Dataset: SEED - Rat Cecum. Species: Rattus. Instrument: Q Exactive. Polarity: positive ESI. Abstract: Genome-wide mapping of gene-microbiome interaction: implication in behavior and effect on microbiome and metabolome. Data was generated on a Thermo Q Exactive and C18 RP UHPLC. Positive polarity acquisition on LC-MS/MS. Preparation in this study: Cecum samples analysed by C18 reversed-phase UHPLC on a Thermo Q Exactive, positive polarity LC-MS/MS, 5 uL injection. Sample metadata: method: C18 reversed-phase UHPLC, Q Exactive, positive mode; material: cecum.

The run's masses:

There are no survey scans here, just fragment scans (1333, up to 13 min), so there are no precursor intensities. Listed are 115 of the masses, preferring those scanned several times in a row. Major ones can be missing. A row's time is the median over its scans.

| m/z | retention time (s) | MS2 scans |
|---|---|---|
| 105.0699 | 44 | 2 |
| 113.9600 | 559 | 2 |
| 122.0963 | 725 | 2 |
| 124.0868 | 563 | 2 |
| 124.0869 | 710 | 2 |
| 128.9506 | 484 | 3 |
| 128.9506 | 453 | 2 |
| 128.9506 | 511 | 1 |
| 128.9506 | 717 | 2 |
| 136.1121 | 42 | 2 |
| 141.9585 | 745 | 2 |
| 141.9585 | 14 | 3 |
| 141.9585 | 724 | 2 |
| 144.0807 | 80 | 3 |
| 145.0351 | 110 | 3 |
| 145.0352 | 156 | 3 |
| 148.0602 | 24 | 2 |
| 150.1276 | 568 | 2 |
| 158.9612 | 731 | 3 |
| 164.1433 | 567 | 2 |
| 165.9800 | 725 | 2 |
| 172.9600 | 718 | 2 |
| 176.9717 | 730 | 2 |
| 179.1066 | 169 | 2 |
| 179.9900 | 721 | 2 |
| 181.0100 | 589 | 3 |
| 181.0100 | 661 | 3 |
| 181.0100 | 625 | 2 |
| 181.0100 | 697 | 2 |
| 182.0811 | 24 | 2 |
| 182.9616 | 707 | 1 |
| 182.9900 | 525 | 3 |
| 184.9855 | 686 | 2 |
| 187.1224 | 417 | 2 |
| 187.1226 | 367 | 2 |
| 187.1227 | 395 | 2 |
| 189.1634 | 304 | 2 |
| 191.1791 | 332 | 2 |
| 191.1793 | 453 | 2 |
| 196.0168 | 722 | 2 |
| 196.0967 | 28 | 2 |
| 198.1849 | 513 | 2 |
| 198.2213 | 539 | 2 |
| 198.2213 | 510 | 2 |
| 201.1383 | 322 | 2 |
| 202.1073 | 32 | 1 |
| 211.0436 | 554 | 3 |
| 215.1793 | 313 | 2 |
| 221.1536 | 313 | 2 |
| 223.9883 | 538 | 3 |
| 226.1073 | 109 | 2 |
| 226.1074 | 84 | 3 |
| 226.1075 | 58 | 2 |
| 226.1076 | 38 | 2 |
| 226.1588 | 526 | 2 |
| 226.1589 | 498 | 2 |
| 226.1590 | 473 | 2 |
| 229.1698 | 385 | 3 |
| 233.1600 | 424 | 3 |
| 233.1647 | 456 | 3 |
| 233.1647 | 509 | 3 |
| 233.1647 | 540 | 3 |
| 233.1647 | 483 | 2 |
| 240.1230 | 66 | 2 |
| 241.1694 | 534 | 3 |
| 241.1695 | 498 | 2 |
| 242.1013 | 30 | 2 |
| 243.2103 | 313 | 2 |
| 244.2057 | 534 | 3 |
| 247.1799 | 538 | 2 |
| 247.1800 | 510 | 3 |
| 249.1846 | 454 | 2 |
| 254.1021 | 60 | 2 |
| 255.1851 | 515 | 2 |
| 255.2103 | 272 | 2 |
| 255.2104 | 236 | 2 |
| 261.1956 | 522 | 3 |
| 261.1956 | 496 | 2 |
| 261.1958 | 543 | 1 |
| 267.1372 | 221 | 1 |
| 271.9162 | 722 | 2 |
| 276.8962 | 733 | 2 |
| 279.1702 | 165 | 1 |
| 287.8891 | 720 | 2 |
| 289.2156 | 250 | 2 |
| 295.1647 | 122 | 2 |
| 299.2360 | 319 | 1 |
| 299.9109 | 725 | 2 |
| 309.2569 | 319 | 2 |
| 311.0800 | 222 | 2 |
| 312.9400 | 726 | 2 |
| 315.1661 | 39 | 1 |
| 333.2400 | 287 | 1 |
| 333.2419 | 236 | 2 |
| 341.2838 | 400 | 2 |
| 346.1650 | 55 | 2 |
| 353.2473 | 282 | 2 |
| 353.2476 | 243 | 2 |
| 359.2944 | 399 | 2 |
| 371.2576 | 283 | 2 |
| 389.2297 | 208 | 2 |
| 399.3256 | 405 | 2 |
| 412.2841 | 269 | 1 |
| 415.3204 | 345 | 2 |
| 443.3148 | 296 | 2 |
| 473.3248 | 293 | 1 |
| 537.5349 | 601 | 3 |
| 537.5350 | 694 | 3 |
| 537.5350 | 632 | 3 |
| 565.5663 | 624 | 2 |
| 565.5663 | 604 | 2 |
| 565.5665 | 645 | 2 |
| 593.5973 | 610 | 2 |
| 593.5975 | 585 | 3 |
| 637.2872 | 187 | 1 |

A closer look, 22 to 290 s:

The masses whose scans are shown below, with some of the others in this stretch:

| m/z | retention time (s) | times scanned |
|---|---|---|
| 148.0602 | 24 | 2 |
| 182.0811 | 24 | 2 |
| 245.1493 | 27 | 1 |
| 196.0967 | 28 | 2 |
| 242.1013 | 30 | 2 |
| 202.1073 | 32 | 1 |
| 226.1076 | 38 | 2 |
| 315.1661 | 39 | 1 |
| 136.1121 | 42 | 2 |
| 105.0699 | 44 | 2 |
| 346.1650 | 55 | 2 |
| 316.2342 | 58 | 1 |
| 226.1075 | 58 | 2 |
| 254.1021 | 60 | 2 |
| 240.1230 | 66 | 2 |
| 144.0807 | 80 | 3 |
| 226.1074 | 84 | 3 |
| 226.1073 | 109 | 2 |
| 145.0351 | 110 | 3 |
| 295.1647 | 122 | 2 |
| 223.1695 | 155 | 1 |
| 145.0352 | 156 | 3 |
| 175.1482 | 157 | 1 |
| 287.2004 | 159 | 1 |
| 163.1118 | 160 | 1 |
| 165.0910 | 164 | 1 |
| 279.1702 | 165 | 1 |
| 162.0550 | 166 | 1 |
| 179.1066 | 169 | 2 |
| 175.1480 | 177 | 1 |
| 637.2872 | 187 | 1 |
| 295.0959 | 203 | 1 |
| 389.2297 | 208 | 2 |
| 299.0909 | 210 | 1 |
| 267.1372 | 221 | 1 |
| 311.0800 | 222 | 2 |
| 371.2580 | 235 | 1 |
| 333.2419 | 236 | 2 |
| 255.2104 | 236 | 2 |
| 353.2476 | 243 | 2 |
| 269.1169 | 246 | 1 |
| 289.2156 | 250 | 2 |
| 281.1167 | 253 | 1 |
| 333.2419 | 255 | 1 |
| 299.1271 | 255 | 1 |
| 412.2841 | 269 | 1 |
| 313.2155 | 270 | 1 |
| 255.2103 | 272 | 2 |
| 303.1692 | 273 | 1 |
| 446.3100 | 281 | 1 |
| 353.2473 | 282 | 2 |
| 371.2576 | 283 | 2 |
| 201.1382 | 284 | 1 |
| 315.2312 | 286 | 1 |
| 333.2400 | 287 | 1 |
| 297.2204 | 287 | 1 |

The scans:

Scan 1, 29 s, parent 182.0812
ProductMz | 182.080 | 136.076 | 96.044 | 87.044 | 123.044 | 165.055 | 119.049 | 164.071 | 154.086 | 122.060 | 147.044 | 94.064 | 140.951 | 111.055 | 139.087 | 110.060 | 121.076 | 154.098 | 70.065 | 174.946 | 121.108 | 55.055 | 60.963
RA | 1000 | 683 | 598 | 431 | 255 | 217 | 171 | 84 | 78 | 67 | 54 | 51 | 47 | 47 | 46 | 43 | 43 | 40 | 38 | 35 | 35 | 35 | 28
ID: The ion is C9H12NO3+. Confidence 1.00.
Peaks: 182.080 precursor | 165.055 C9H9O3+ | 164.071 C9H10NO2+ | 154.086 C8H12NO2+ | 147.044 C9H7O2+ | 136.076 C8H10NO+ | 123.044 C7H7O2+ | 122.060 C7H8NO+ | 119.049 C8H7O+ | 110.060 C6H8NO+ | 96.044 C5H6NO+ | 94.064 C6H8N+ | 87.044 C4H7O2+ | 70.065 C4H8N+ | 55.055 C4H7+

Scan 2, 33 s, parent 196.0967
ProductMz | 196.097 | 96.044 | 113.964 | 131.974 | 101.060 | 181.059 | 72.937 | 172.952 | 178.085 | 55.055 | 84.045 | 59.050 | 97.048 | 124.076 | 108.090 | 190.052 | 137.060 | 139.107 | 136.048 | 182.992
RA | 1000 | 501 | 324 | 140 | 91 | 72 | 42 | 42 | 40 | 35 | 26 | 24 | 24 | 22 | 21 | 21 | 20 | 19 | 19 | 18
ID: The ion is C10H14NO3+. Confidence 0.97.
Possible structures for C10H13NO3 [M+H]+ (probability): 5-(4-oxo-1-pyridinyl)pentanoic acid, O=C(O)CCCCn1ccc(=O)cc1 (15%) | O=C([O-])CCCC[n+]1cccc(O)c1 (in silico) (4%) | something else (81%)
Peaks: 196.097 precursor | 178.085 C10H12NO2+ | 137.060 C8H9O2+ | 124.076 C7H10NO+ | 101.060 C5H9O2+ | 96.044 C5H6NO+ | 84.045 C4H6NO+ | 59.050 C3H7O+ | 55.055 C4H7+

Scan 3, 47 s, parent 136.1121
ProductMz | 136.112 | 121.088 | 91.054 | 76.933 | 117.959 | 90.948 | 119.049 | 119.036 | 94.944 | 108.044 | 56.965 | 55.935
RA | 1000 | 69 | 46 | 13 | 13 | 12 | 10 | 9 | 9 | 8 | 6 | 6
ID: The ion is C9H14N+. Confidence 1.00.
Peaks: 136.112 precursor | 121.088 C8H11N+• | 91.054 C7H7+

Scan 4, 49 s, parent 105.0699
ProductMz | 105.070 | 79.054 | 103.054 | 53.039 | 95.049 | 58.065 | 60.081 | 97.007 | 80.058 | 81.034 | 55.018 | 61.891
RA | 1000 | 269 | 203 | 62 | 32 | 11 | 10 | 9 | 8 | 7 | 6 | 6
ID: The ion is C8H9+. Confidence 1.00.
Peaks: 105.070 precursor | 79.054 C6H7+ | 53.039 C4H5+

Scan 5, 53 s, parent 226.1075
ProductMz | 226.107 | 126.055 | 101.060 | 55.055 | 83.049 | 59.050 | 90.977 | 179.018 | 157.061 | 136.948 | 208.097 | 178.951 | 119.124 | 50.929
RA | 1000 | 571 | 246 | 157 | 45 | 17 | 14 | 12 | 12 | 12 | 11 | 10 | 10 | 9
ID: Best ion formula, uncertain: C11H16NO4+. Confidence 0.63.
Possible structures for C11H15NO4 [M+H]+ (probability): 5-(3-hydroxy-2-methyl-4-oxo-1-pyridinyl)pentanoic acid, Cc1c(O)c(=O)ccn1CCCCC(=O)O (35%) | something else (65%)
Peaks: 226.107 precursor | 126.055 C6H8NO2+ | 101.060 C5H9O2+ | 83.049 C5H7O+ | 55.055 C4H7+

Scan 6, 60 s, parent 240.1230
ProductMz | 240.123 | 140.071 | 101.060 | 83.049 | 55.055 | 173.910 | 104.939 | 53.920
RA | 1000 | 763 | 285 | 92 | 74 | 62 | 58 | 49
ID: The ion is C12H18NO4+. Confidence 0.99.
Possible structures for C12H17NO4 [M+H]+ (probability): CCc1c(O)c(=O)ccn1CCCCC(=O)O (in silico) (17%) | something else (83%)
Peaks: 240.123 precursor | 140.071 C7H10NO2+ | 101.060 C5H9O2+ | 83.049 C5H7O+ | 55.055 C4H7+

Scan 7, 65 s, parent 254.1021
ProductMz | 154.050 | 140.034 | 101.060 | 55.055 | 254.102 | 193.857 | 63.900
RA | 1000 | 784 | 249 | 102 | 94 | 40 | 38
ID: The ion is C12H16NO5+. Confidence 0.99. Class: Pyridines and derivatives.
Peaks: 254.102 precursor | 154.050 C7H8NO3+ | 140.034 C6H6NO3+ | 101.060 C5H9O2+ | 55.055 C4H7+

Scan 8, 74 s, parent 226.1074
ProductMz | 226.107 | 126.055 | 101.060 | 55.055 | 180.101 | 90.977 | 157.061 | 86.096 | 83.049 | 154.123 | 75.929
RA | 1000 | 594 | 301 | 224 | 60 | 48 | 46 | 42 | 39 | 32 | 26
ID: Best ion formula, uncertain: C11H16NO4+. Confidence 0.63.
Possible structures for C11H15NO4 [M+H]+ (probability): 5-(3-hydroxy-2-methyl-4-oxo-1-pyridinyl)pentanoic acid, Cc1c(O)c(=O)ccn1CCCCC(=O)O (35%) | something else (65%)
Peaks: 226.107 precursor | 180.101 C10H14NO2+ | 154.123 C9H16NO+ | 126.055 C6H8NO2+ | 101.060 C5H9O2+ | 86.096 C5H12N+ | 83.049 C5H7O+ | 55.055 C4H7+

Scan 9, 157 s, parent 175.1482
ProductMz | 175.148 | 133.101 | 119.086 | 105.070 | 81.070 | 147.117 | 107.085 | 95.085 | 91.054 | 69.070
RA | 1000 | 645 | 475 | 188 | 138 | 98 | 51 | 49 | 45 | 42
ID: The ion is C13H19+. Confidence 1.00.
Peaks: 175.148 precursor | 147.117 C11H15+ | 133.101 C10H13+ | 119.086 C9H11+ | 107.085 C8H11+ | 105.070 C8H9+ | 95.085 C7H11+ | 91.054 C7H7+ | 81.070 C6H9+ | 69.070 C5H9+

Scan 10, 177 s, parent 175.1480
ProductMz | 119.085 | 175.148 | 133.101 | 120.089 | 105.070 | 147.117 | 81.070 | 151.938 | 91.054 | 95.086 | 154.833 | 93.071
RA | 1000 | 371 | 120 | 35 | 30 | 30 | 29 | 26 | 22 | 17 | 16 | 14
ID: The ion is C13H19+. Confidence 1.00.
Possible structures for C13H20O [M+H-H2O]+ (probability): 2,5,5-trimethyl-1,3,6,7-tetrahydronaphthalen-2-ol, CC1(O)CC=C2C(=CCCC2(C)C)C1 (12%) | CC1=CC2=CC(O)CC(C)(C)C2CC1 (in silico) (3%) | something else (85%)
Peaks: 175.148 precursor | 133.101 C10H13+ | 119.085 C9H11+

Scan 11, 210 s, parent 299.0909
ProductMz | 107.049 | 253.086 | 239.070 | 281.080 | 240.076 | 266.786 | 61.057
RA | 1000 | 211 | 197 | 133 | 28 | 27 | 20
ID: The ion is C17H15O5+. Confidence 1.00.
Peaks: 281.080 C17H13O4+ | 253.086 C16H13O3+ | 239.070 C15H11O3+ | 107.049 C7H7O+

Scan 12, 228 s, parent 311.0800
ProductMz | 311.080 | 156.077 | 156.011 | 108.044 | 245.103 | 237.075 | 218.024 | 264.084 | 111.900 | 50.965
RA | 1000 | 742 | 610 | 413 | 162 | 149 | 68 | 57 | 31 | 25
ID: Putatively Sulfadimethoxine (C12H14N4O4S, [M+H]+): COc1cc(NS(=O)(=O)c2ccc(N)cc2)nc(OC)n1. Compound class: Benzene and substituted derivatives.
Peaks: 311.080 precursor | 245.103 C12H13N4O2+ | 218.024 C6H8N3O4S+ from *S(=O)(=O)Nc1cc(OC)nc(OC)n1 | 156.077 C6H10N3O2+ from *Nc1cc(OC)nc(OC)n1 | 156.011 C6H6NO2S+ from *S(=O)(=O)c1ccc(N)cc1 | 108.044 C6H6NO+

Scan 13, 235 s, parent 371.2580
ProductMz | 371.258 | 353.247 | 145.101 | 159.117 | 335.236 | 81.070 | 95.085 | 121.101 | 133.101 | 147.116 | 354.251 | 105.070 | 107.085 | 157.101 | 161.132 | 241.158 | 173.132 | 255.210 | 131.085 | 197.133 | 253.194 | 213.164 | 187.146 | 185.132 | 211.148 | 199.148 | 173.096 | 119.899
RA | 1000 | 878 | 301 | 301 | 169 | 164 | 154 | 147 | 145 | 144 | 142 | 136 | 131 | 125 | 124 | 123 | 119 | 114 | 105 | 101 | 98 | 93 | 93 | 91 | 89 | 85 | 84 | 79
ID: The ion is C24H35O3+. Confidence 1.00. Class: Steroids and steroid derivatives.
Peaks: 371.258 precursor | 353.247 C24H33O2+ | 335.236 C24H31O+ | 255.210 C19H27+ | 253.194 C19H25+ | 241.158 C17H21O+ | 213.164 C16H21+ | 211.148 C16H19+ | 199.148 C15H19+ | 197.133 C15H17+ | 185.132 C14H17+ | 173.132 C13H17+ | 173.096 C12H13O+ | 161.132 C12H17+ | 159.117 C12H15+ | 157.101 C12H13+ | 147.116 C11H15+ | 145.101 C11H13+ | 133.101 C10H13+ | 131.085 C10H11+ | 121.101 C9H13+ | 107.085 C8H11+ | 105.070 C8H9+ | 95.085 C7H11+ | 81.070 C6H9+

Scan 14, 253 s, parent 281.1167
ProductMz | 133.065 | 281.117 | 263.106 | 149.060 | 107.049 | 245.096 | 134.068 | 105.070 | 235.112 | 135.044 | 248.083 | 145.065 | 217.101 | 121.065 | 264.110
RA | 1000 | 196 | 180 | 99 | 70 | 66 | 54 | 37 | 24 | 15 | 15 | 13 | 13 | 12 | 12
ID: The ion is C18H17O3+. Confidence 0.98. Class: Furanoid lignans.
Peaks: 281.117 precursor | 263.106 C18H15O2+ | 245.096 C18H13O+ | 149.060 C9H9O2+ | 133.065 C9H9O+ | 107.049 C7H7O+

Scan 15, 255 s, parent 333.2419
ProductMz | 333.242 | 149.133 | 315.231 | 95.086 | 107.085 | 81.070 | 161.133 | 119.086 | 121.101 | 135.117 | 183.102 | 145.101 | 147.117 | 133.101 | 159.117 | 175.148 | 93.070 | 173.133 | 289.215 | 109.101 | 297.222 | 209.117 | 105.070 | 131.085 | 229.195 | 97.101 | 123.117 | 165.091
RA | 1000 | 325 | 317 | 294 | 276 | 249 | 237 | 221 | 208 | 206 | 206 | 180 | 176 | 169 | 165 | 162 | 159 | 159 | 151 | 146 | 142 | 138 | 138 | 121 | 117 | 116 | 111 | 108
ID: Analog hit: ChenoDeoxyCholic acid | CC(CCC(=O)O)C1CCC2C3C(O)CC4CC(O)CCC4(C)C3CCC12C | [M+H-H2O]+ | delta -42.0470 | -C3H6. (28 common, 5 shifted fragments) That gives C21H33O3+. The formula is firmer than the structure.
Peaks: 333.242 precursor | 315.231 C21H31O2+ | 297.222 C21H29O+ | 229.195 C17H25+ | 175.148 C13H19+ | 173.133 C13H17+ | 165.091 C10H13O2+ | 161.133 C12H17+ | 159.117 C12H15+ | 149.133 C11H17+ | 147.117 C11H15+ | 145.101 C11H13+ | 135.117 C10H15+ | 133.101 C10H13+ | 131.085 C10H11+ | 123.117 C9H15+ | 121.101 C9H13+ | 119.086 C9H11+ | 109.101 C8H13+ | 107.085 C8H11+ | 105.070 C8H9+ | 95.086 C7H11+ | 93.070 C7H9+ | 81.070 C6H9+

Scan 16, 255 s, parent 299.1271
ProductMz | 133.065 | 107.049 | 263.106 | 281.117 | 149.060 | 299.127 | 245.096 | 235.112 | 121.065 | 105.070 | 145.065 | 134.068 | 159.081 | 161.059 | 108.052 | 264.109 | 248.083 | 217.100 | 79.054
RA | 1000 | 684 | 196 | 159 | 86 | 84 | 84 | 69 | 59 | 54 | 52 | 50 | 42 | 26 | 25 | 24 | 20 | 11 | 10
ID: Neutral formula C18H18O4 ([M+H]+); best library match Enterolactone, SMILES O=C1OCC(Cc2cccc(O)c2)C1Cc1cccc(O)c1.
Peaks: 299.127 precursor | 281.117 C18H17O3+ | 263.106 C18H15O2+ | 245.096 C18H13O+ | 235.112 C17H15O+ | 217.100 C17H13+ | 161.059 C10H9O2+ | 159.081 C11H11O+ | 149.060 C9H9O2+ | 145.065 C10H9O+ | 133.065 C9H9O+ | 121.065 C8H9O+ | 107.049 C7H7O+ from *Cc1cccc(O)c1 | 105.070 C8H9+ | 79.054 C6H7+

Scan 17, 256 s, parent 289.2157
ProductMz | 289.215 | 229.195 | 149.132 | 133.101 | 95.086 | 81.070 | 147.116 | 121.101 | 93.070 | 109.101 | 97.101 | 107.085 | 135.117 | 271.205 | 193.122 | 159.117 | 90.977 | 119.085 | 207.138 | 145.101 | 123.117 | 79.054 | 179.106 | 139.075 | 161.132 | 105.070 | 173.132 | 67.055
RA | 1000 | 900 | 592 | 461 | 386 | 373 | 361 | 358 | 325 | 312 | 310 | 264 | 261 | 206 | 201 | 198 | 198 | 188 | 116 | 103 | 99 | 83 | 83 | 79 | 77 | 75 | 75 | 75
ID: The ion is C19H29O2+. Confidence 1.00.
Peaks: 289.215 precursor | 271.205 C19H27O+ | 229.195 C17H25+ | 207.138 C13H19O2+ | 193.122 C12H17O2+ | 179.106 C11H15O2+ | 173.132 C13H17+ | 161.132 C12H17+ | 159.117 C12H15+ | 149.132 C11H17+ | 147.116 C11H15+ | 145.101 C11H13+ | 139.075 C8H11O2+ | 135.117 C10H15+ | 133.101 C10H13+ | 123.117 C9H15+ | 121.101 C9H13+ | 119.085 C9H11+ | 109.101 C8H13+ | 107.085 C8H11+ | 105.070 C8H9+ | 97.101 C7H13+ | 95.086 C7H11+ | 93.070 C7H9+ | 81.070 C6H9+ | 79.054 C6H7+ | 67.055 C5H7+

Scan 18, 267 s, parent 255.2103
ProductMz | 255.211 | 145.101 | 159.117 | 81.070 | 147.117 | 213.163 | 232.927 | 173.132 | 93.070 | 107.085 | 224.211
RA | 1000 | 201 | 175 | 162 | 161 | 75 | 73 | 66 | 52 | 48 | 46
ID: The ion is C19H27+. Confidence 1.00.
Peaks: 255.211 precursor | 213.163 C16H21+ | 173.132 C13H17+ | 159.117 C12H15+ | 147.117 C11H15+ | 145.101 C11H13+ | 107.085 C8H11+ | 93.070 C7H9+ | 81.070 C6H9+

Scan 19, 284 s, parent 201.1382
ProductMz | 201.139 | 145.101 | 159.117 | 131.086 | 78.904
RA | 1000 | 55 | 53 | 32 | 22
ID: C13H16N2, seen as [M+H]+; assigned to tetrahydrozoline, c1ccc2c(c1)CCCC2C1=NCCN1. Confidence 0.90. Class: Tetralins.
Possible structures for C13H16N2 [M+H]+ (probability): tetrahydrozoline, c1ccc2c(c1)CCCC2C1=NCCN1 (90%) | something else (10%)
Peaks: 201.139 precursor | 159.117 C12H15+ | 145.101 C11H13+ | 131.086 C10H11+ from *C1CCCc2ccccc21

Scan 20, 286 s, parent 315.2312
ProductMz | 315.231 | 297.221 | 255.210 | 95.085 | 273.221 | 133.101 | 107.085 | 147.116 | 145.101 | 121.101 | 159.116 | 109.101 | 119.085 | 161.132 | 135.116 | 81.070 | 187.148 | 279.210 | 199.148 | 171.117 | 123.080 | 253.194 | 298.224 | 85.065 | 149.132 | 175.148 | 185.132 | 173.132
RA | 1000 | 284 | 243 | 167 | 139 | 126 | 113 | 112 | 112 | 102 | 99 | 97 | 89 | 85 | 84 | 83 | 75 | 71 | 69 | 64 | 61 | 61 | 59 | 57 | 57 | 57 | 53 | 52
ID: The ion is C21H31O2+. Confidence 1.00. Class: Steroids and steroid derivatives.
Peaks: 315.231 precursor | 297.221 C21H29O+ | 279.210 C21H27+ | 273.221 C19H29O+ | 255.210 C19H27+ | 253.194 C19H25+ | 199.148 C15H19+ | 187.148 C14H19+ | 185.132 C14H17+ | 175.148 C13H19+ | 173.132 C13H17+ | 171.117 C13H15+ | 161.132 C12H17+ | 159.116 C12H15+ | 149.132 C11H17+ | 147.116 C11H15+ | 145.101 C11H13+ | 135.116 C10H15+ | 133.101 C10H13+ | 123.080 C8H11O+ | 121.101 C9H13+ | 119.085 C9H11+ | 109.101 C8H13+ | 107.085 C8H11+ | 95.085 C7H11+ | 85.065 C5H9O+ | 81.070 C6H9+

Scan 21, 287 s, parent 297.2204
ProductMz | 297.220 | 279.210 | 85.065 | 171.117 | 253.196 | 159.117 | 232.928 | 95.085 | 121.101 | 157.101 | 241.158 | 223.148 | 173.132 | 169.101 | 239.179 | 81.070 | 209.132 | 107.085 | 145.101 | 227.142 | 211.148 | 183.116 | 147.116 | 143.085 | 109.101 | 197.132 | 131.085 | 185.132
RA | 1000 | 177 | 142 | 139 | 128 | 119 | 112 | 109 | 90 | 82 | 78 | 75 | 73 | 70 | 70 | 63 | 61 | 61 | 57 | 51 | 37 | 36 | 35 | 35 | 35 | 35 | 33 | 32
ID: The ion is C21H29O+. Confidence 0.96. Class: Steroids and steroid derivatives.
Peaks: 297.220 precursor | 279.210 C21H27+ | 253.196 C19H25+ | 241.158 C17H21O+ | 239.179 C18H23+ | 227.142 C16H19O+ | 223.148 C17H19+ | 211.148 C16H19+ | 209.132 C16H17+ | 197.132 C15H17+ | 185.132 C14H17+ | 183.116 C14H15+ | 173.132 C13H17+ | 171.117 C13H15+ | 169.101 C13H13+ | 159.117 C12H15+ | 157.101 C12H13+ | 147.116 C11H15+ | 145.101 C11H13+ | 143.085 C11H11+ | 131.085 C10H11+ | 121.101 C9H13+ | 109.101 C8H13+ | 107.085 C8H11+ | 95.085 C7H11+ | 85.065 C5H9O+ | 81.070 C6H9+

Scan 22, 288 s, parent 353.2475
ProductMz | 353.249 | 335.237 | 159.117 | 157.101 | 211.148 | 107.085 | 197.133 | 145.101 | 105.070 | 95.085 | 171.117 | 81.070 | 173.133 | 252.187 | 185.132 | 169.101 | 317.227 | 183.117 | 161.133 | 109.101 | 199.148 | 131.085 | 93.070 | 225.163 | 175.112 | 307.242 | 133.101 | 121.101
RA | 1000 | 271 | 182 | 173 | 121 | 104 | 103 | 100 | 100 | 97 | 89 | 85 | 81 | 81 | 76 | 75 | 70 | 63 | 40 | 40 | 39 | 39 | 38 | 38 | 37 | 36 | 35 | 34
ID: The ion is C24H33O2+. Confidence 0.99. Class: Steroids and steroid derivatives.
Peaks: 353.249 precursor | 335.237 C24H31O+ | 317.227 C24H29+ | 307.242 C23H31+ | 252.187 C19H24+• | 225.163 C17H21+ | 211.148 C16H19+ | 199.148 C15H19+ | 197.133 C15H17+ | 185.132 C14H17+ | 183.117 C14H15+ | 175.112 C12H15O+ | 173.133 C13H17+ | 171.117 C13H15+ | 169.101 C13H13+ | 161.133 C12H17+ | 159.117 C12H15+ | 157.101 C12H13+ | 145.101 C11H13+ | 133.101 C10H13+ | 131.085 C10H11+ | 121.101 C9H13+ | 109.101 C8H13+ | 107.085 C8H11+ | 105.070 C8H9+ | 95.085 C7H11+ | 93.070 C7H9+ | 81.070 C6H9+

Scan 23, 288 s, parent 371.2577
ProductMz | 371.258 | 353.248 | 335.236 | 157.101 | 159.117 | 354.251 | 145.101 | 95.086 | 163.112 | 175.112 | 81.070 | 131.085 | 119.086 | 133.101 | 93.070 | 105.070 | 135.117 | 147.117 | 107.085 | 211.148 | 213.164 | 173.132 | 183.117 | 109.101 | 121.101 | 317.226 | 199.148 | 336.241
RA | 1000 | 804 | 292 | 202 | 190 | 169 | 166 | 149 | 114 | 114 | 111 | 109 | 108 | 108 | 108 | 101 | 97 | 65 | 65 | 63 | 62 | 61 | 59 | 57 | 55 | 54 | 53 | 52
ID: The ion is C24H35O3+. Confidence 1.00. Class: Steroids and steroid derivatives.
Peaks: 371.258 precursor | 353.248 C24H33O2+ | 335.236 C24H31O+ | 317.226 C24H29+ | 213.164 C16H21+ | 211.148 C16H19+ | 199.148 C15H19+ | 183.117 C14H15+ | 175.112 C12H15O+ | 173.132 C13H17+ | 163.112 C11H15O+ | 159.117 C12H15+ | 157.101 C12H13+ | 147.117 C11H15+ | 145.101 C11H13+ | 135.117 C10H15+ | 133.101 C10H13+ | 131.085 C10H11+ | 121.101 C9H13+ | 119.086 C9H11+ | 109.101 C8H13+ | 107.085 C8H11+ | 105.070 C8H9+ | 95.086 C7H11+ | 93.070 C7H9+ | 81.070 C6H9+

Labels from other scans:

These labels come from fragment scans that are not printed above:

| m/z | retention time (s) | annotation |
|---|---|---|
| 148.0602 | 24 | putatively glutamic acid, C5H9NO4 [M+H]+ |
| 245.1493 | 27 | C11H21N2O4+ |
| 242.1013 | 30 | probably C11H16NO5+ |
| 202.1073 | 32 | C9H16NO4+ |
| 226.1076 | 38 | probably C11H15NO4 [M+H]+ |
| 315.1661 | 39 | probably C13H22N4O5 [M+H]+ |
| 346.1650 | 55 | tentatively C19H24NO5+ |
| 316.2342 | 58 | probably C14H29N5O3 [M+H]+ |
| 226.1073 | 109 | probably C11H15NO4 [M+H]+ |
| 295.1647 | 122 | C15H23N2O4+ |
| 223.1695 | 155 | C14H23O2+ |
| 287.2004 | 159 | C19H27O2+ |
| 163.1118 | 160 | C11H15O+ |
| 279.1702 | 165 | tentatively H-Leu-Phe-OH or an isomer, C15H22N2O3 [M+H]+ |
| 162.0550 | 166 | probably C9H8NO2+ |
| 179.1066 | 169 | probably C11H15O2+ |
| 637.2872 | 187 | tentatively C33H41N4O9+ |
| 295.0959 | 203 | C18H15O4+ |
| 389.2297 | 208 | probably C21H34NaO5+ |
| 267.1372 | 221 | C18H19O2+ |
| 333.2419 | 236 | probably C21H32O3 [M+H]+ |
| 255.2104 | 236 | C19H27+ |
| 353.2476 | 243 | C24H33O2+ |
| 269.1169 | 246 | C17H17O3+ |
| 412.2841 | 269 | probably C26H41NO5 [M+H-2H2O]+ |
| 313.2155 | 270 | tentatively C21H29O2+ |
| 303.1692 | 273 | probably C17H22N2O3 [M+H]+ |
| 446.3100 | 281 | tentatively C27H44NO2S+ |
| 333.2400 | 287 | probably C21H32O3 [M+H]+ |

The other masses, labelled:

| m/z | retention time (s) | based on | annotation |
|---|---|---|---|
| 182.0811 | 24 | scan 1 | C9H12NO3+ |
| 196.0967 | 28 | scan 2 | C10H14NO3+ |
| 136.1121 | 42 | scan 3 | C9H14N+ |
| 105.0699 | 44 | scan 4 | C8H9+ |
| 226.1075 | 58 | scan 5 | tentatively C11H16NO4+ |
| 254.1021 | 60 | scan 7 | C12H16NO5+ |
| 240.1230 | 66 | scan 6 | C12H18NO4+ |
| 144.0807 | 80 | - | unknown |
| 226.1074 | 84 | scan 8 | tentatively C11H16NO4+ |
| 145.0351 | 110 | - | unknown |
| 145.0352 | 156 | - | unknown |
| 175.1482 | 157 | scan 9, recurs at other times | C13H19+ (perhaps background, or a peak's tail) |
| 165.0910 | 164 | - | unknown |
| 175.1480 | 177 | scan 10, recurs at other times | C13H19+ (perhaps background, or a peak's tail) |
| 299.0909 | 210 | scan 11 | C17H15O5+ |
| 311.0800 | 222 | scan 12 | putatively Sulfadimethoxine, C12H14N4O4S [M+H]+, often an added standard |
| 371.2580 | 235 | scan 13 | C24H35O3+ |
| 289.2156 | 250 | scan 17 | C19H29O2+ |
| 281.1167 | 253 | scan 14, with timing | probably [M+H-H2O]+ of the molecule that gives 299.1271 (putatively Enterolactone) |
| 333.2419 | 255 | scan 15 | C21H33O3+ |
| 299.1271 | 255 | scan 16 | putatively Enterolactone, C18H18O4 [M+H]+ |
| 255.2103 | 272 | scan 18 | C19H27+ |
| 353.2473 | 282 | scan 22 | C24H33O2+ |
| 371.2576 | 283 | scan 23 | C24H35O3+ |
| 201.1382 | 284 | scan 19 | tetrahydrozoline, C13H16N2 [M+H]+ |
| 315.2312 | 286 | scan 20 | C21H31O2+ |
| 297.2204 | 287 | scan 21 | C21H29O+ |

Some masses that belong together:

- At 255 s, 2 masses probably come from one molecule, putatively Enterolactone (C18H18O4): 299.1271 [M+H]+ and 281.1167 [M+H-H2O]+.